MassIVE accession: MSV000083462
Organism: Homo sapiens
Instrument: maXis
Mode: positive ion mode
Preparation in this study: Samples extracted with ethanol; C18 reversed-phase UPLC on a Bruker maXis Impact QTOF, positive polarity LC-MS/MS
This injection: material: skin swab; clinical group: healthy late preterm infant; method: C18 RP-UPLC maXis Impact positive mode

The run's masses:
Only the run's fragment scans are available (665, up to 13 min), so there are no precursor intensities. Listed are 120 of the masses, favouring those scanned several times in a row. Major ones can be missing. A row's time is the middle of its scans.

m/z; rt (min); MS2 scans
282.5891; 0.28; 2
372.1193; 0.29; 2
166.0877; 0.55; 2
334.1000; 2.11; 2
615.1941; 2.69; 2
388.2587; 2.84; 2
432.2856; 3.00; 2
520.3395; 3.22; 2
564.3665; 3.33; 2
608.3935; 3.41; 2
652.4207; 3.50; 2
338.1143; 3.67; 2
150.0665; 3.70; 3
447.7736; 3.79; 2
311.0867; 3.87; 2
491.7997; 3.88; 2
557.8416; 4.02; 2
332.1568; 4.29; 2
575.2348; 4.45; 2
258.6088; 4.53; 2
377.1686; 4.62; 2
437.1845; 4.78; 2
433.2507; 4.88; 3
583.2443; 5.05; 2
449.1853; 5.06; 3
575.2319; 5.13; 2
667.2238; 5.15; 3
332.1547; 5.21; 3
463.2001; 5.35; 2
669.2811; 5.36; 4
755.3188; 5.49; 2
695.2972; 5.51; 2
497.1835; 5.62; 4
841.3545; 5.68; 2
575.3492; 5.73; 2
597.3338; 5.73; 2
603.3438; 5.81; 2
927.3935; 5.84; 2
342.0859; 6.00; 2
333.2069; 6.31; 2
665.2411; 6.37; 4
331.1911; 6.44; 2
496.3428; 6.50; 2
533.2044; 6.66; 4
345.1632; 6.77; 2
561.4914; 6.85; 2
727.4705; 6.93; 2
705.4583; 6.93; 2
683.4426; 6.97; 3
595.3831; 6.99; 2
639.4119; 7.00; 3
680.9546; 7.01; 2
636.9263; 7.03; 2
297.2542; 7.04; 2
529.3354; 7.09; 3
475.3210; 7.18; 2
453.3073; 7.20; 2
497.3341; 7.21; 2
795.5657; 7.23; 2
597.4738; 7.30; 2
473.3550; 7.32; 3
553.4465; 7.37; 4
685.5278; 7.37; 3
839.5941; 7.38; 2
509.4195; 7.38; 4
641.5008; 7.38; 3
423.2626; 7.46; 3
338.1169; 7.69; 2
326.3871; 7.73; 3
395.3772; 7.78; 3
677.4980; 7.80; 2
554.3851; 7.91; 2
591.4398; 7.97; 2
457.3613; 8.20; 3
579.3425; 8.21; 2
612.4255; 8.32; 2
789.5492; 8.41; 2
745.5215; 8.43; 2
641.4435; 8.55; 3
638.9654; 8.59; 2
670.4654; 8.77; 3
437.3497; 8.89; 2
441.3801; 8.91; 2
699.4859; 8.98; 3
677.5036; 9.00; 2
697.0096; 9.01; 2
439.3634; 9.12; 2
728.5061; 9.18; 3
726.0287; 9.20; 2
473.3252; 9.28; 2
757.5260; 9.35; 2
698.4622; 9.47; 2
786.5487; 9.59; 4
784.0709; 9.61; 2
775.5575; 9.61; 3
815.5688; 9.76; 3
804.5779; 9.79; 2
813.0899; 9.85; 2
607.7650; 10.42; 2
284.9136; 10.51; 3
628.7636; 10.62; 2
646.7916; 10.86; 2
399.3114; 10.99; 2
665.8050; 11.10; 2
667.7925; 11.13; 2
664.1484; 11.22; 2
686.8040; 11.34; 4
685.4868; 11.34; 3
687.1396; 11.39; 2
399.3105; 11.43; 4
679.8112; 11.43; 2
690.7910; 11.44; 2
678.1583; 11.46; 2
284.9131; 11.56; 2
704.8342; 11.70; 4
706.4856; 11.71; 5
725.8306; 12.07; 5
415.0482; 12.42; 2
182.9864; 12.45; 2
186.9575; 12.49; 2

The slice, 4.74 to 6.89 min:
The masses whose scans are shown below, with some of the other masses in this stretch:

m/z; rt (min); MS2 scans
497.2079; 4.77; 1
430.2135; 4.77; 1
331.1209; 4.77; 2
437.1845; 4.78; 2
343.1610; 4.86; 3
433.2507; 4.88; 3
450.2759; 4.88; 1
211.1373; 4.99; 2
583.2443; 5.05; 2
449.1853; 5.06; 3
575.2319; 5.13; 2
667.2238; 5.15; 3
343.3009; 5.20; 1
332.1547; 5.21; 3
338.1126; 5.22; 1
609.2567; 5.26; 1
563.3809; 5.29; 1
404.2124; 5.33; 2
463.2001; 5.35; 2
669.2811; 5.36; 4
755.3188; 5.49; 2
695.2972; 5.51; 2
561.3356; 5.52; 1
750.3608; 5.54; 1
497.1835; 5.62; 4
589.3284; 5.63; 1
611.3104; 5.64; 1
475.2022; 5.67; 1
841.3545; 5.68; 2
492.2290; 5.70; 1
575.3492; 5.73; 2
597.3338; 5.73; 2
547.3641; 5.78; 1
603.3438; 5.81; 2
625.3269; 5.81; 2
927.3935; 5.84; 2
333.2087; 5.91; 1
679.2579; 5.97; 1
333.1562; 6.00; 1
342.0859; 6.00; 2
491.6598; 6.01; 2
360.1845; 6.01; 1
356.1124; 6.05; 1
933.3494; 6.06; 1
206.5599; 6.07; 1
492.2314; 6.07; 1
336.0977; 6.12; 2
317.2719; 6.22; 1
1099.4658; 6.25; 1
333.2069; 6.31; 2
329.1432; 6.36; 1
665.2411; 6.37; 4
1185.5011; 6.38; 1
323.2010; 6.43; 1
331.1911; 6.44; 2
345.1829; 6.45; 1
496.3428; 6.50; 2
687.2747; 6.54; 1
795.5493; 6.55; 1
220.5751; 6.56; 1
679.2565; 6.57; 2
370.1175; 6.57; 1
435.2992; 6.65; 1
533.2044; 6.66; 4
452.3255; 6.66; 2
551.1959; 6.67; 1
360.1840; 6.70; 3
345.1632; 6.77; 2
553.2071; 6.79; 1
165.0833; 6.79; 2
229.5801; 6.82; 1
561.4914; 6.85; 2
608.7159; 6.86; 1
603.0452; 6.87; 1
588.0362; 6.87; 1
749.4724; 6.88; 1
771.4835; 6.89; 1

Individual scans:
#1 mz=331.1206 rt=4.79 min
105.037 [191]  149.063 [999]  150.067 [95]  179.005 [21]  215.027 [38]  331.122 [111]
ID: Tentative composition C18H19O6+. This scan alone may not settle the call. Some main peaks are unassigned, so the spectrum may be mixed.

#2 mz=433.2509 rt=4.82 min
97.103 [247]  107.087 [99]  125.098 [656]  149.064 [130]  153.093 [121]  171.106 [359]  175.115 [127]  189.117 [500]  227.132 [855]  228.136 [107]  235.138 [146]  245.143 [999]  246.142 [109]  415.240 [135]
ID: Mass differences fit H2O to 415.240. Low-mass fragments fit 125.098 C8H13O+, 107.087 C8H11+. Formula: undetermined. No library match.

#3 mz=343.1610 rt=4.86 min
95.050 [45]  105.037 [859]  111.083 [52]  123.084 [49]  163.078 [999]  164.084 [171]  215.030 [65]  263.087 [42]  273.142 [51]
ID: Tentative composition C20H24ClN2O+. This scan alone may not settle the call. Some main peaks are unassigned, so the spectrum may be mixed.

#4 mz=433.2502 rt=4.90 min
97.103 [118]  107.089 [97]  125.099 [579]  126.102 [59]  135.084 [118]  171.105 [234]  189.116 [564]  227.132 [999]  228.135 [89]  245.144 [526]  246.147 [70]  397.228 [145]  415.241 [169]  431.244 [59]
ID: Mass differences fit H2O to 415.241, 2 H2O to 397.228. Low-mass fragments fit 97.103 C7H13+. Formula: undetermined. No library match.

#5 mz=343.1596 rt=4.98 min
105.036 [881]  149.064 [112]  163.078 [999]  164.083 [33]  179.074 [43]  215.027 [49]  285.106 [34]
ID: Tentative composition C20H24ClN2O+. This scan alone may not settle the call. Some main peaks are unassigned, so the spectrum may be mixed.

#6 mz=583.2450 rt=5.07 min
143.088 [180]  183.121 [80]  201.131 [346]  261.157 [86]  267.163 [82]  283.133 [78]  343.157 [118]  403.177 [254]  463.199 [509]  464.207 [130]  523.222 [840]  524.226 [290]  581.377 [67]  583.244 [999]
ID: Mass differences fit C2H4O2 to 523.222. Tentative composition C28H39O13+. This scan alone may not settle the call.

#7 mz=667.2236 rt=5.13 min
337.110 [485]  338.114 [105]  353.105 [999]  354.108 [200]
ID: Ranked ion formulas (unconfirmed): C35H41O9P2+, score 0.15. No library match.

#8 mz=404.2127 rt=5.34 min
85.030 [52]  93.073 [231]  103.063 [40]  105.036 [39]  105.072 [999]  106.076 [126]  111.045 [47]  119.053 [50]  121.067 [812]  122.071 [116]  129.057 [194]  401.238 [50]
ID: Likely formula C22H26O6 ([M+NH4]+, ion C22H30NO6+).

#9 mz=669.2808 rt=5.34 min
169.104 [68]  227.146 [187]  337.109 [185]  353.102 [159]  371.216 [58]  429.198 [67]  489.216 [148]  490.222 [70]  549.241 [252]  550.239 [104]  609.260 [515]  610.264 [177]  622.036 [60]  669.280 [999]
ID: Mass differences fit C2H4O2 to 609.260, C6H12O6 to 489.216. Tentative composition C30H46NaO15+. This scan alone may not settle the call.

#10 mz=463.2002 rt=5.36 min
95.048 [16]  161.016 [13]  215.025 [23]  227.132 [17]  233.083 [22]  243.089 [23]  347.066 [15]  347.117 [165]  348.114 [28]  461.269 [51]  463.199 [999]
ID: Tentative composition C22H32NaO9+. This scan alone may not settle the call.

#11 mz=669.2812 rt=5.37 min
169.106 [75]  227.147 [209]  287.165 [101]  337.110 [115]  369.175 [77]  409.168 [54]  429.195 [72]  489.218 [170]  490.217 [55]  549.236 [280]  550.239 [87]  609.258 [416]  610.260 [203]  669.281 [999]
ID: Mass differences fit C2H4O2 to 609.258, C6H12O6 to 489.218. Tentative composition C30H46NaO15+. This scan alone may not settle the call.

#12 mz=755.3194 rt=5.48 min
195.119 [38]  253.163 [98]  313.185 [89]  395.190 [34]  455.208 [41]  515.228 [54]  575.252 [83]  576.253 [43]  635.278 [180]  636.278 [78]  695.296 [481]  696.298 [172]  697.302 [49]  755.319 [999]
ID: Mass differences fit C2H4O2 to 695.296, C6H12O6 to 575.252. Tentative composition C34H52NaO17+.

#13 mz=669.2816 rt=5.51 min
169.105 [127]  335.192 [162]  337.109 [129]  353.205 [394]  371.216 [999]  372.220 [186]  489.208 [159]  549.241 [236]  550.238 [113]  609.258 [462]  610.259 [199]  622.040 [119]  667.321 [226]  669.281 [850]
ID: Mass differences fit C2H4O2 to 609.258. Tentative composition C30H46NaO15+. This scan alone may not settle the call.

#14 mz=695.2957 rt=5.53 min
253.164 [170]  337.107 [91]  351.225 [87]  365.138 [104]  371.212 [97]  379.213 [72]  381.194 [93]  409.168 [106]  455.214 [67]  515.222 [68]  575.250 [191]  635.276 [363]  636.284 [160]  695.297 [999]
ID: Mass differences fit C2H4O2 to 635.276. Likely formula C32H48O15 ([M+Na]+, ion C32H48NaO15+). This scan alone may not settle the call.

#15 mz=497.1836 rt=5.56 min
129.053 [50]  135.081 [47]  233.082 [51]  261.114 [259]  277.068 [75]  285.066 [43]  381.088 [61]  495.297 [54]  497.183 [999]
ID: Likely formula C25H30O9 ([M+Na]+, ion C25H30NaO9+). This scan alone may not settle the call.

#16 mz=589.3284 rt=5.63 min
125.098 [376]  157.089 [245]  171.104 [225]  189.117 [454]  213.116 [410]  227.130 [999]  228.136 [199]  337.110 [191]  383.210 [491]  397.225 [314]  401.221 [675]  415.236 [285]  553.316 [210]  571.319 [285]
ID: Mass differences fit H2O to 571.319. Tentative composition C29H49O12+.

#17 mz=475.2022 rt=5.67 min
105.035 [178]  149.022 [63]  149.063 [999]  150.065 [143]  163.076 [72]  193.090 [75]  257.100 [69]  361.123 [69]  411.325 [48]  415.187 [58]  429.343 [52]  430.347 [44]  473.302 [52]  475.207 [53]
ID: Elutes with scan 15, and the two masses fit one molecule, C25H30O9, as [M+Na]+ there and [M+H]+ here. The ion is then C25H31O9+.

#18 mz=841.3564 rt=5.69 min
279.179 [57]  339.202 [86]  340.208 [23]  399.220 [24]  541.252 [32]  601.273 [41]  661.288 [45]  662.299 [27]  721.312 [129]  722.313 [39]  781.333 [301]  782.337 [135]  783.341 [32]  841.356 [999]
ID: Mass differences fit C2H4O2 to 781.333, C6H12O6 to 661.288. Formula: undetermined. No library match.

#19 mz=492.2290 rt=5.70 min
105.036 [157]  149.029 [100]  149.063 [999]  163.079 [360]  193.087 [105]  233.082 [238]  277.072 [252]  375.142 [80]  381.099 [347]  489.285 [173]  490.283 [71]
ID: Appears at about the same time as scan 15, and together they fit one molecule, C25H30O9, as [M+Na]+ there and [M+NH4]+ here. The ion is then C25H34NO9+.

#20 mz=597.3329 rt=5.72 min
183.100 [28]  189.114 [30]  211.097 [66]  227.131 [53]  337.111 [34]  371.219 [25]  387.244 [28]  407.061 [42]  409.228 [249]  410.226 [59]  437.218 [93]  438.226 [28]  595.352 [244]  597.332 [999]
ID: Tentative composition C29H50NaO11+.

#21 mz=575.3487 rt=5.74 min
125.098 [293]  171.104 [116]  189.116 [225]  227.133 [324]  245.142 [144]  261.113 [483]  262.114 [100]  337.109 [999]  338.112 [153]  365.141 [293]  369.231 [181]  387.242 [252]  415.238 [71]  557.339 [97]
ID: Tentative composition C29H51O11+. This scan alone may not settle the call.

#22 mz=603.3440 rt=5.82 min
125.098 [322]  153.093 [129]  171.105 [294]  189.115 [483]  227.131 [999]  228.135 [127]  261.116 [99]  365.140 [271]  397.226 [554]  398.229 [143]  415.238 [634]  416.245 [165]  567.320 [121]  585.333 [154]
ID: Mass differences fit H2O to 585.333, 2 H2O to 567.320. Peaks explained: 585.333 C30H49O11+, 567.320 C30H47O10+, 415.238 C21H35O8+, 397.226 C21H33O7+, 153.093 C9H13O2+, 125.098 C8H13O+. Tentative composition C30H51O12+.

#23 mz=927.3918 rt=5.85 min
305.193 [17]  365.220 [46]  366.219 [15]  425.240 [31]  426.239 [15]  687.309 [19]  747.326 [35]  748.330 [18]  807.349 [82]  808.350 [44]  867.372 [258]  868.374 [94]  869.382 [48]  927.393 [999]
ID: Mass differences fit C2H4O2 to 867.372, C6H12O6 to 747.326. Formula: undetermined. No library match.

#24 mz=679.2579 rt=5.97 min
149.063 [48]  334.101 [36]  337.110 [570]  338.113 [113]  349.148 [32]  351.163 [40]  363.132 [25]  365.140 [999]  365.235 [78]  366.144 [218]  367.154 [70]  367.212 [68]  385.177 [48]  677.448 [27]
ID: Ranked ion formulas (unconfirmed): C40H39O10+, score 0.18. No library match.

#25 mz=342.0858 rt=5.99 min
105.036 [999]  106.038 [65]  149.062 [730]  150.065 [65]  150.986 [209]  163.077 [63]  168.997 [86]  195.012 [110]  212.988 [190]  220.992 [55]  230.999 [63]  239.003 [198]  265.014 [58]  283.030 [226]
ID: Ranked ion formulas (unconfirmed): C10H21N3O6PS+, score 0.26. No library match.

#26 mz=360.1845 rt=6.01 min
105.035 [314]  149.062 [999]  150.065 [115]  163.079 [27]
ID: Fragment formulas: 149.062 C9H9O2+, 105.035 C7H5O+. Tentative composition C20H26NO5+.

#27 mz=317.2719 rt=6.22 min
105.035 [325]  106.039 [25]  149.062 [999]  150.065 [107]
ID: Composition C18H37O4+; not identified further. This scan alone may not settle the call. Some main peaks are unassigned, so the spectrum may be mixed.

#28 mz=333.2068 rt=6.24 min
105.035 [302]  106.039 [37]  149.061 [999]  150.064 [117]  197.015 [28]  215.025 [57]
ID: Tentative composition C18H30NaO4+. This ion alone may not settle the call.

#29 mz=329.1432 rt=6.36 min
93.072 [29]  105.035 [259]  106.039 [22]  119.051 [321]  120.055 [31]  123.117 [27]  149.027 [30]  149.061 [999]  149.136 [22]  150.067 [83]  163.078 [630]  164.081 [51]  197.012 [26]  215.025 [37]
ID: Ranked ion formulas (unconfirmed): C17H21N4OS+, score 0.43. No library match.

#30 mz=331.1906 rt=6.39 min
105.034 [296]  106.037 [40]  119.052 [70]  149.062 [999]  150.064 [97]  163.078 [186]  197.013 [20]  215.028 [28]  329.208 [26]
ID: Assigned ions: 149.062 C9H9O2+, 105.034 C7H5O+. [M+Na]+ of C18H28O4; best candidate, uncertain: 2-(2-heptoxyethoxy)ethyl benzoate, CCCCCCCOCCOCCOC(=O)c1ccccc1.
Possible structures for C18H28O4 [M+Na]+ (probability):
- 2-(2-heptoxyethoxy)ethyl benzoate, CCCCCCCOCCOCCOC(=O)c1ccccc1: 58%
- none of these: 42%

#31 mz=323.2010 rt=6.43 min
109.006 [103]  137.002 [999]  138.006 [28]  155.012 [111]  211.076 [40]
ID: Fragment formulas: 137.002 C3H6O4P+, 109.006 C2H6O3P+. Likely butyl 3-dibutoxyphosphorylpropanoate, CCCCOC(=O)CCP(=O)(OCCCC)OCCCC (C15H31O5P, [M+H]+). Likely class: Organic phosphonic acids and derivatives.
Possible structures for C15H31O5P [M+H]+ (probability):
- butyl 3-dibutoxyphosphorylpropanoate, CCCCOC(=O)CCP(=O)(OCCCC)OCCCC: 72%
- none of these: 28%

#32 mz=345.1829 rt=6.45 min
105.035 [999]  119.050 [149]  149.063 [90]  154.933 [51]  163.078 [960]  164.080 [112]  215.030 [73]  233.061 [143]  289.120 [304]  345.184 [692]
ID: Comes out with scan 31, and the two masses fit one molecule, C15H31O5P, as [M+H]+ there and [M+Na]+ here. The ion is then C15H31NaO5P+.
Possible structures for C15H31O5P [M+Na]+ (probability):
- butyl 3-dibutoxyphosphorylpropanoate, CCCCOC(=O)CCP(=O)(OCCCC)OCCCC: 33%
- butyl 2-dibutoxyphosphorylpropanoate, CCCCOC(=O)C(C)P(=O)(OCCCC)OCCCC: 5%
- none of these: 62%

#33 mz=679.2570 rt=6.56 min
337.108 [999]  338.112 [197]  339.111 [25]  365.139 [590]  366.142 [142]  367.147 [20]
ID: Tentative composition C38H40NaO10+. This ion alone may not settle the call.

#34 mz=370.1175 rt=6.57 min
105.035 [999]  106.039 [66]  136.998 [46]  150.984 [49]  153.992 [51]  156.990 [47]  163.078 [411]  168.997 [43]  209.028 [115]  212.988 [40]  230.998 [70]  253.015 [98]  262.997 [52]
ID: Formula: undetermined. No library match.

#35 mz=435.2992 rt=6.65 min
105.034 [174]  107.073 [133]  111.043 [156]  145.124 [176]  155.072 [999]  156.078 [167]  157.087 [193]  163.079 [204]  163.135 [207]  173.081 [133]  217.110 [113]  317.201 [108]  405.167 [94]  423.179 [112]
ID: Likely Bis[2-(2-butoxyethoxy)ethyl] hexandioate, CCCCOCCOCCOC(=O)CCCCC(=O)OCCOCCOCCCC (C22H42O8, [M+H]+).
Possible structures for C22H42O8 [M+H]+ (probability):
- Bis[2-(2-butoxyethoxy)ethyl] hexandioate, CCCCOCCOCCOC(=O)CCCCC(=O)OCCOCCOCCCC: 73%
- bis[2-[2-(2-methylpropoxy)ethoxy]ethyl] hexanedioate, CC(C)COCCOCCOC(=O)CCCCC(=O)OCCOCCOCC(C)C: 5%
- none of these: 22%

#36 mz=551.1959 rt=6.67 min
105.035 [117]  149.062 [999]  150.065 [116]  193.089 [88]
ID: Tentative composition C30H31O10+. This scan alone may not settle the call.

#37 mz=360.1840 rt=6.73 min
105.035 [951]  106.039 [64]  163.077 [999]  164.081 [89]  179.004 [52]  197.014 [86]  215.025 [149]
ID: Peaks explained: 163.077 C10H11O2+, 105.035 C7H5O+. [M+NH4]+ of C20H22O5; best candidate, uncertain: Di(propylene glycol) dibenzoate, CC(COCC(C)OC(=O)c1ccccc1)OC(=O)c1ccccc1. Likely class: Benzene and substituted derivatives.
Possible structures for C20H22O5 [M+NH4]+ (probability):
- Di(propylene glycol) dibenzoate, CC(COCC(C)OC(=O)c1ccccc1)OC(=O)c1ccccc1: 62%
- 2-(2-benzoyloxypropoxy)propyl benzoate, CC(COC(=O)c1ccccc1)OCC(C)OC(=O)c1ccccc1: 14%
- 2-(1-benzoyloxypropan-2-yloxy)propyl benzoate, CC(COC(=O)c1ccccc1)OC(C)COC(=O)c1ccccc1: 6%
- 3-(3-benzoyloxypropoxy)propyl benzoate, O=C(OCCCOCCCOC(=O)c1ccccc1)c1ccccc1: 4%
- none of these: 14%

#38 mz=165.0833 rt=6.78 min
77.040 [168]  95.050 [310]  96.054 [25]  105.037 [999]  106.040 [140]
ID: Tentative composition C10H11O2+. The selected precursor is its M+2 isotope peak.

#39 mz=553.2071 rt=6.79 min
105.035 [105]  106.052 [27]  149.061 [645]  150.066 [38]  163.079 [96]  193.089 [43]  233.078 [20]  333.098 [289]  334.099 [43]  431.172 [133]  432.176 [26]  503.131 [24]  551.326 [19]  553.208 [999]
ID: Likely formula C28H34O10 ([M+Na]+, ion C28H34NaO10+).

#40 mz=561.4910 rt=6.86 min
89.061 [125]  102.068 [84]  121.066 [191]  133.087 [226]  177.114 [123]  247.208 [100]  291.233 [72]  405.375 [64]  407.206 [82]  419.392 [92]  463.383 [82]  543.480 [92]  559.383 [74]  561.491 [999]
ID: Mass differences fit H2O to 543.480. Composition C36H65O4+; not identified further. This scan alone may not settle the call.

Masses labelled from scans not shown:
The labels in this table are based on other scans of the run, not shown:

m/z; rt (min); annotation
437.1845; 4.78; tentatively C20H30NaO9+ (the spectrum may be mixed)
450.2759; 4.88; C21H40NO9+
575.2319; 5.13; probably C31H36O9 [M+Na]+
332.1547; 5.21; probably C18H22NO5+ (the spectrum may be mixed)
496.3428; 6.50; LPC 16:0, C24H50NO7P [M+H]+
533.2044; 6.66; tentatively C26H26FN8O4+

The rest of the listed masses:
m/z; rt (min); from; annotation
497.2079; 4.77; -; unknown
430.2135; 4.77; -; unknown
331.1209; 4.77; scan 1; tentatively C18H19O6+ (the spectrum may be mixed)
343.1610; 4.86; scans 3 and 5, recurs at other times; tentatively C20H24ClN2O+ (the spectrum may be mixed) (perhaps background, or a peak's tail)
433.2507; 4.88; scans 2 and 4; unknown
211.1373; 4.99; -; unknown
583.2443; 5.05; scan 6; tentatively C28H39O13+
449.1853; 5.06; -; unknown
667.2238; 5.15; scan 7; unknown
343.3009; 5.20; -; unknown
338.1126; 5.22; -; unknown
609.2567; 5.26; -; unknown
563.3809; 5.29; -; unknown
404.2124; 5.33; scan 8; probably C22H26O6 [M+NH4]+
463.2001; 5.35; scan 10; tentatively C22H32NaO9+
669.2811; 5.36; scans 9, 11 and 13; tentatively C30H46NaO15+
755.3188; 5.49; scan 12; tentatively C34H52NaO17+
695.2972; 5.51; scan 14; probably C32H48O15 [M+Na]+
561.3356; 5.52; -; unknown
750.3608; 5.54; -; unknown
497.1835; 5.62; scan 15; probably C25H30O9 [M+Na]+
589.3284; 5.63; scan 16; tentatively C29H49O12+
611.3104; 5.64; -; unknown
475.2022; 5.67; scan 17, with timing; probably [M+H]+ of the molecule that gives 497.1835 (C25H30O9)
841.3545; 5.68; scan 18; unknown
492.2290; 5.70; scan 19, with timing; probably [M+NH4]+ of the molecule that gives 497.1835 (C25H30O9)
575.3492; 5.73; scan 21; tentatively C29H51O11+
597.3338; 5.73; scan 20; tentatively C29H50NaO11+
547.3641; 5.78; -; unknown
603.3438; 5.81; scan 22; tentatively C30H51O12+
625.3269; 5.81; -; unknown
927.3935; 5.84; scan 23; unknown
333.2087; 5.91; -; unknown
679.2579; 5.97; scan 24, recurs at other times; unknown (perhaps background, or a peak's tail)
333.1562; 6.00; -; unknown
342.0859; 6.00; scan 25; unknown
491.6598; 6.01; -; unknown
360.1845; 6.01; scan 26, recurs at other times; tentatively C20H26NO5+ (perhaps background, or a peak's tail)
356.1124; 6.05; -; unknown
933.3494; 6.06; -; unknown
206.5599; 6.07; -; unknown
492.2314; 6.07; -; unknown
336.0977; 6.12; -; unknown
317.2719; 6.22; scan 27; probably C18H37O4+ (the spectrum may be mixed)
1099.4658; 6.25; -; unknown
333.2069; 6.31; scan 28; tentatively C18H30NaO4+
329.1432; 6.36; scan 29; unknown
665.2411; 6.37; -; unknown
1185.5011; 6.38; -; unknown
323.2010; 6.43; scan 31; likely butyl 3-dibutoxyphosphorylpropanoate, C15H31O5P [M+H]+, usually a lab contaminant
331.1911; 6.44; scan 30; tentatively 2-(2-heptoxyethoxy)ethyl benzoate, C18H28O4 [M+Na]+, usually a lab contaminant
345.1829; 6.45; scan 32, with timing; probably [M+Na]+ of the molecule that gives 323.2010 (likely butyl 3-dibutoxyphosphorylpropanoate), usually a lab contaminant
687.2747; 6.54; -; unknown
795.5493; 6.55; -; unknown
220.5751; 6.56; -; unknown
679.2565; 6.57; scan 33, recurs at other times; tentatively C38H40NaO10+ (perhaps background, or a peak's tail)
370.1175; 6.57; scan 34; unknown
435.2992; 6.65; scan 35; likely Bis[2-(2-butoxyethoxy)ethyl] hexandioate, C22H42O8 [M+H]+, usually a lab contaminant
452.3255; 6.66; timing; probably [M+NH4]+ of the molecule that gives 435.2992 (likely Bis[2-(2-butoxyethoxy)ethyl] hexandioate), usually a lab contaminant
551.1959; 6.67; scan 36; tentatively C30H31O10+
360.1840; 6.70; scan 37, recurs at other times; tentatively Di(propylene glycol) dibenzoate, C20H22O5 [M+NH4]+, usually a lab contaminant (perhaps background, or a peak's tail)
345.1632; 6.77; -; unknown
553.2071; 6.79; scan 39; probably C28H34O10 [M+Na]+
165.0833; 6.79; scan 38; perhaps an isotope peak of C10H11O2+
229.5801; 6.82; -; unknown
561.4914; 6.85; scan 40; probably C36H65O4+
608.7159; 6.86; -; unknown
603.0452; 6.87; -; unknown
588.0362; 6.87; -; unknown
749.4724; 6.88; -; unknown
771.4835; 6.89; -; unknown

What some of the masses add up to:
- At 5.62 min, 3 masses probably come from one molecule, C25H30O9: 497.1835 [M+Na]+, 475.2022 [M+H]+ and 492.2290 [M+NH4]+.
- At 6.43 min, 2 masses probably come from one molecule, likely butyl 3-dibutoxyphosphorylpropanoate (C15H31O5P), usually a lab contaminant: 323.2010 [M+H]+ and 345.1829 [M+Na]+.
- At 6.65 min, 2 masses probably come from one molecule, likely Bis[2-(2-butoxyethoxy)ethyl] hexandioate (C22H42O8), usually a lab contaminant: 435.2992 [M+H]+ and 452.3255 [M+NH4]+.